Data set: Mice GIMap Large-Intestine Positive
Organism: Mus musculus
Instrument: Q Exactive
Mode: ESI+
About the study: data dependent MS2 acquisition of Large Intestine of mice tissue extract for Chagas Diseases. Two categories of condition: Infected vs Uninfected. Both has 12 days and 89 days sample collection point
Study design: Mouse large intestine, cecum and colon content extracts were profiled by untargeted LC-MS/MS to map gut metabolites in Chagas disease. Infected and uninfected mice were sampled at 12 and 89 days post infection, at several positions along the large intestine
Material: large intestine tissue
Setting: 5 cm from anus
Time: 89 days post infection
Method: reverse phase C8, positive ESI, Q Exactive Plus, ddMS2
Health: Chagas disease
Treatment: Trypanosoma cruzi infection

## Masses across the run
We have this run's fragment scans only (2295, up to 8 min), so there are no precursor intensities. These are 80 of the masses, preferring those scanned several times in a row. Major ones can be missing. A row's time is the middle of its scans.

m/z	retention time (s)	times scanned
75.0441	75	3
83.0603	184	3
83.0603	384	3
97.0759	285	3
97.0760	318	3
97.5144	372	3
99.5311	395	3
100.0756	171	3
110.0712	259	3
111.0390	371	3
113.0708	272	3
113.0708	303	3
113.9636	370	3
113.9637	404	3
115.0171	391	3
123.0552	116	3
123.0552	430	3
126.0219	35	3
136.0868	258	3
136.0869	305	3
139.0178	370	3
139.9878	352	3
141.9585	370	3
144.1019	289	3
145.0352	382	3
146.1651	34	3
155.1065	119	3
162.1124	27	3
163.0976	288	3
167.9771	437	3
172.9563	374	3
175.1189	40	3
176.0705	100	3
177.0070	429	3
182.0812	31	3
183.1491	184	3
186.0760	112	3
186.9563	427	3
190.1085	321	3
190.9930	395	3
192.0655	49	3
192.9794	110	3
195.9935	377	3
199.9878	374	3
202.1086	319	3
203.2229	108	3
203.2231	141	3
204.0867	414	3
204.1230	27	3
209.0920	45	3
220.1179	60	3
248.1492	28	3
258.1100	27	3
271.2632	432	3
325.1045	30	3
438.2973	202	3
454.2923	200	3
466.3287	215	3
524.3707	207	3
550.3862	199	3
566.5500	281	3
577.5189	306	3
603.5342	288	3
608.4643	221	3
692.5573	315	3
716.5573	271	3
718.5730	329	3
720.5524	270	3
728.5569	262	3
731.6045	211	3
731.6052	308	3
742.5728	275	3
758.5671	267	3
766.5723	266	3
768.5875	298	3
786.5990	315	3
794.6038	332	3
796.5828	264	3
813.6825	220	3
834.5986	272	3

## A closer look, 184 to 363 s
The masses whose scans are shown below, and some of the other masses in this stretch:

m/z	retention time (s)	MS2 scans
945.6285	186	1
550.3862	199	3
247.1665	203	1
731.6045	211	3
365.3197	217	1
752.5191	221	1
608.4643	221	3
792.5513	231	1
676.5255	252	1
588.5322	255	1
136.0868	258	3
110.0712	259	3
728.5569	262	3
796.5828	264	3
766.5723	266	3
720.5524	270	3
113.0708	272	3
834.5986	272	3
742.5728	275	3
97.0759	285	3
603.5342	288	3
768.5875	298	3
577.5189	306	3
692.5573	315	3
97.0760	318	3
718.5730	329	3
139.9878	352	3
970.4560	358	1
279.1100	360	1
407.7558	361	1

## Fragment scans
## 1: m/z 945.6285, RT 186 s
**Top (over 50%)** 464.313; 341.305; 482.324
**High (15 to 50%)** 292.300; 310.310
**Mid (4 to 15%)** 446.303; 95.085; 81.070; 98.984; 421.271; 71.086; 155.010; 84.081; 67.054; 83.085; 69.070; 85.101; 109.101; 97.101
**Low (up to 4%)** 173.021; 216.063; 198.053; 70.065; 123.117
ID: Composition C46H95N2O13P2+; not identified further. This ion alone may not settle the call. (p = 0.92).
Fragment ions: m/z 67.054 C5H7+; m/z 69.070 C5H9+; m/z 71.086 C5H11+; m/z 81.070 C6H9+; m/z 83.085 C6H11+; m/z 84.081 C5H10N+; m/z 85.101 C6H13+; m/z 95.085 C7H11+; m/z 97.101 C7H13+; m/z 98.984 H4O4P+; m/z 109.101 C8H13+; m/z 155.010 C3H8O5P+; m/z 292.300 C20H38N+; m/z 310.310 C20H40NO+; m/z 341.305 C21H41O3+; m/z 421.271 C21H42O6P+; m/z 446.303 C23H45NO5P+; m/z 464.313 C23H47NO6P+; m/z 482.324 C23H49NO7P+

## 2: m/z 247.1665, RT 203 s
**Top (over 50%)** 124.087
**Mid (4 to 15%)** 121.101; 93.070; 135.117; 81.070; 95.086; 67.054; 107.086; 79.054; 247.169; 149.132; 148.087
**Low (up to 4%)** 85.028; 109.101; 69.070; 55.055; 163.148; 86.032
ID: Composition C12H19N6+; not identified further. (p = 0.98).
Fragment ions: m/z 67.054 C5H7+; m/z 79.054 C6H7+; m/z 81.070 C6H9+; m/z 93.070 C7H9+; m/z 95.086 C7H11+; m/z 107.086 C8H11+; m/z 124.087 C6H10N3+; m/z 148.087 C8H10N3+ loss of C4H9N3; m/z 247.169 C12H19N6+ precursor

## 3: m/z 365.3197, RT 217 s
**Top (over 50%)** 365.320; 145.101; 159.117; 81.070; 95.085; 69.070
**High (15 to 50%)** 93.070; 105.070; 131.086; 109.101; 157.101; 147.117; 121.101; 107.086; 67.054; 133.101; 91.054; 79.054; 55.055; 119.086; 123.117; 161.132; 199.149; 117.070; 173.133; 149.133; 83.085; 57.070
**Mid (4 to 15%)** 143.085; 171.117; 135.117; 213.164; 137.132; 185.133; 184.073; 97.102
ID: Composition C27H41+; not identified further. (p = 0.99).
Ranked candidates for C27H44O2 [M+H-2H2O]+: CC(C)=CCCC(C)C1CCC2C3C(O)C=C4CC(O)CCC4(C)C3CCC12C: 0.09; cholesta-5,7-dien-3beta,25-diol, CC(CCCC(C)(C)O)C1CCC2C3=CC=C4CC(O)CCC4(C)C3CCC21C: 0.04; other: 0.87
Fragment ions: m/z 55.055 C4H7+; m/z 57.070 C4H9+; m/z 67.054 C5H7+; m/z 69.070 C5H9+; m/z 79.054 C6H7+; m/z 81.070 C6H9+; m/z 83.085 C6H11+; m/z 91.054 C7H7+; m/z 93.070 C7H9+; m/z 95.085 C7H11+; m/z 97.102 C7H13+; m/z 105.070 C8H9+; m/z 107.086 C8H11+; m/z 109.101 C8H13+; m/z 117.070 C9H9+; m/z 119.086 C9H11+; m/z 121.101 C9H13+; m/z 123.117 C9H15+; m/z 131.086 C10H11+; m/z 133.101 C10H13+; m/z 135.117 C10H15+; m/z 137.132 C10H17+; m/z 143.085 C11H11+; m/z 145.101 C11H13+; m/z 147.117 C11H15+; m/z 149.133 C11H17+; m/z 157.101 C12H13+; m/z 159.117 C12H15+; m/z 161.132 C12H17+; m/z 171.117 C13H15+; m/z 173.133 C13H17+; m/z 185.133 C14H17+; m/z 199.149 C15H19+; m/z 213.164 C16H21+; m/z 365.320 C27H41+ precursor

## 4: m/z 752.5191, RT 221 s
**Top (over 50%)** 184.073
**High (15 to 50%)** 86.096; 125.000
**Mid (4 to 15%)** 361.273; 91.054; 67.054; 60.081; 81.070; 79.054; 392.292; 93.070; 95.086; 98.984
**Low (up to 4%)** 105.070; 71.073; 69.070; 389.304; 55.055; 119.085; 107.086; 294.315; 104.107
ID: PC 34:5, C42H74NO8P, [M+H]+; phosphatidylcholine by its class-specific fragments.
Fragment ions: m/z 60.081 C3H10N+; m/z 67.054 C5H7+; m/z 79.054 C6H7+; m/z 81.070 C6H9+; m/z 86.096 C5H12N+; m/z 91.054 C7H7+; m/z 93.070 C7H9+; m/z 95.086 C7H11+; m/z 98.984 H4O4P+; m/z 125.000 C2H6O4P+; m/z 184.073 C5H15NO4P+; m/z 361.273 C23H37O3+; m/z 392.292 C20H43NO4P+

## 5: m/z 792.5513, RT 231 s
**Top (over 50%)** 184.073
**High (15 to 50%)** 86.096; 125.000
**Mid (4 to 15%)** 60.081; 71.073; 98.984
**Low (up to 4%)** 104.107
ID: Composition C45H79NO8P+; not identified further. (p = 0.99).
Fragment ions: m/z 60.081 C3H10N+; m/z 86.096 C5H12N+; m/z 98.984 H4O4P+; m/z 125.000 C2H6O4P+; m/z 184.073 C5H15NO4P+

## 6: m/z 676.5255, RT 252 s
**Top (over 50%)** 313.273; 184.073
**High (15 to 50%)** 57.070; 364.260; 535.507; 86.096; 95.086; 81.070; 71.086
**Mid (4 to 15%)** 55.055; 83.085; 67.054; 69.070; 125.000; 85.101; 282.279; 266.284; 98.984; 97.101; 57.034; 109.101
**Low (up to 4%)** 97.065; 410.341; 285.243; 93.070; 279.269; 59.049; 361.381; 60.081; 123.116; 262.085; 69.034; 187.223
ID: Best ion formula, uncertain: C37H75NO7P+. (p = 0.84).
Fragment ions: m/z 55.055 C4H7+; m/z 57.034 C3H5O+; m/z 57.070 C4H9+; m/z 67.054 C5H7+; m/z 69.070 C5H9+; m/z 71.086 C5H11+; m/z 81.070 C6H9+; m/z 83.085 C6H11+; m/z 85.101 C6H13+; m/z 86.096 C5H12N+; m/z 95.086 C7H11+; m/z 97.101 C7H13+; m/z 98.984 H4O4P+; m/z 109.101 C8H13+; m/z 125.000 C2H6O4P+; m/z 184.073 C5H15NO4P+; m/z 266.284 C18H36N+; m/z 282.279 C18H36NO+; m/z 313.273 C19H37O3+; m/z 364.260 C18H39NO4P+; m/z 535.507 C35H67O3+

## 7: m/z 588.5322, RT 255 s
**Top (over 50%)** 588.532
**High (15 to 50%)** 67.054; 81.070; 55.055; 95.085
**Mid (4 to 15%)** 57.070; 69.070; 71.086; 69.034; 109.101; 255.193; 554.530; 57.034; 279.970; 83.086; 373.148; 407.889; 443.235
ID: Probably Cer 36:1;O2, C36H71NO3, as [M+Na]+. This ion alone may not settle the call. (p = 0.75).
Fragment ions: m/z 55.055 C4H7+; m/z 57.034 C3H5O+; m/z 57.070 C4H9+; m/z 67.054 C5H7+; m/z 69.034 C4H5O+; m/z 69.070 C5H9+; m/z 71.086 C5H11+; m/z 81.070 C6H9+; m/z 83.086 C6H11+; m/z 95.085 C7H11+; m/z 109.101 C8H13+; m/z 255.193 C13H28NaO3+; m/z 588.532 C36H71NNaO3+ precursor

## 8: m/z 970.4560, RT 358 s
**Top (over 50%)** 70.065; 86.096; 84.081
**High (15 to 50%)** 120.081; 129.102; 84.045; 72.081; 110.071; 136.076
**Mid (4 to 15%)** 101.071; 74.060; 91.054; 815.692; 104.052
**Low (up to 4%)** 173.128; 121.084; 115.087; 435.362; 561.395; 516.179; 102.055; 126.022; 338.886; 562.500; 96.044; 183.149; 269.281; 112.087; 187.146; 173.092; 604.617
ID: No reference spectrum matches. No formula scored well. Fragments with one fitting formula: 136.076 C8H10NO+, 129.102 C6H13N2O+, 120.081 C8H10N+, 110.071 C5H8N3+, 101.071 C4H9N2O+, 91.054 C7H7+, 86.096 C5H12N+, 84.081 C5H10N+, 84.045 C4H6NO+, 74.060 C3H8NO+, 72.081 C4H10N+, 70.065 C4H8N+. Commonly read as 136.076 (tyrosine immonium), 120.081 (phenylalanine immonium), 110.071 (histidine immonium), though other structures fit.

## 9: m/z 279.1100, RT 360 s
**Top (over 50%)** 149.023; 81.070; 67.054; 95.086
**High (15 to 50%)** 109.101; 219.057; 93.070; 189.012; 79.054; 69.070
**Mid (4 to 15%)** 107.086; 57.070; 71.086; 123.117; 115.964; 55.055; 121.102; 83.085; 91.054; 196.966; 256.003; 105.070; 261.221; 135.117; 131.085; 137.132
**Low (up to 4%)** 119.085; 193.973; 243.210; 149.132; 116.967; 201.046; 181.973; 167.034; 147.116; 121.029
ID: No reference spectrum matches. No formula scored well. Fragments with one fitting formula: 131.085 C10H11+, 123.117 C9H15+, 121.102 C9H13+, 109.101 C8H13+, 107.086 C8H11+, 105.070 C8H9+, 95.086 C7H11+, 93.070 C7H9+, 91.054 C7H7+, 83.085 C6H11+, 81.070 C6H9+, 79.054 C6H7+, 71.086 C5H11+, 69.070 C5H9+, 67.054 C5H7+, 57.070 C4H9+, 55.055 C4H7+.

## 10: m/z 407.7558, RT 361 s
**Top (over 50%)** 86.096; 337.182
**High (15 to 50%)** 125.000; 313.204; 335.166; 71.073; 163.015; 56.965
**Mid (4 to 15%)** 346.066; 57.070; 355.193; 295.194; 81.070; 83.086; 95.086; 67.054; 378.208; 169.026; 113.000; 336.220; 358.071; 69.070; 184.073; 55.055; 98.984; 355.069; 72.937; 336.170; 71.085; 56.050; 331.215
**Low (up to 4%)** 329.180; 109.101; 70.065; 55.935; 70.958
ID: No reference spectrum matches. No formula scored well. Fragments with one fitting formula: 95.086 C7H11+, 86.096 C5H12N+, 83.086 C6H11+, 81.070 C6H9+, 69.070 C5H9+, 67.054 C5H7+, 57.070 C4H9+, 55.055 C4H7+.

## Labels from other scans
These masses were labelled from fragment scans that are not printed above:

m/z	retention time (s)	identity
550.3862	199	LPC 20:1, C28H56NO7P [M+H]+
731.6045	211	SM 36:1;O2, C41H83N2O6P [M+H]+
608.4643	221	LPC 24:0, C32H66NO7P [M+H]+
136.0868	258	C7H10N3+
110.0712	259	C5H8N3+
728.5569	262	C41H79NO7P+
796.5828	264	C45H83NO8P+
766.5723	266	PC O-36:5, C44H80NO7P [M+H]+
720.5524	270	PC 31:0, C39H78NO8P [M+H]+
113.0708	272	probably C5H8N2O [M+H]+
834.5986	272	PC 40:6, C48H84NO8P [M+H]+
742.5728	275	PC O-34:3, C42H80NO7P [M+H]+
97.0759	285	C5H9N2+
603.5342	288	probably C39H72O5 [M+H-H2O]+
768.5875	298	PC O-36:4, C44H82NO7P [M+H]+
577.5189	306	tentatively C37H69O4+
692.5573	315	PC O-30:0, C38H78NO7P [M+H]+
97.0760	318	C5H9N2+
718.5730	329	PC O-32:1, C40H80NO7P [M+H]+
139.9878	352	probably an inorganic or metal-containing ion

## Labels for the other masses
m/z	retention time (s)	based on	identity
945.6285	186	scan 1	probably C46H95N2O13P2+
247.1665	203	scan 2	C12H19N6+
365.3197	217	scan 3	C27H41+
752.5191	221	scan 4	PC 34:5, C42H74NO8P [M+H]+
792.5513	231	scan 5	C45H79NO8P+
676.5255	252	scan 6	tentatively C37H75NO7P+
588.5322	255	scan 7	likely Cer 36:1;O2, C36H71NO3 [M+Na]+
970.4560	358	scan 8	unknown
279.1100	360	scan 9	unknown
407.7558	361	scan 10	unknown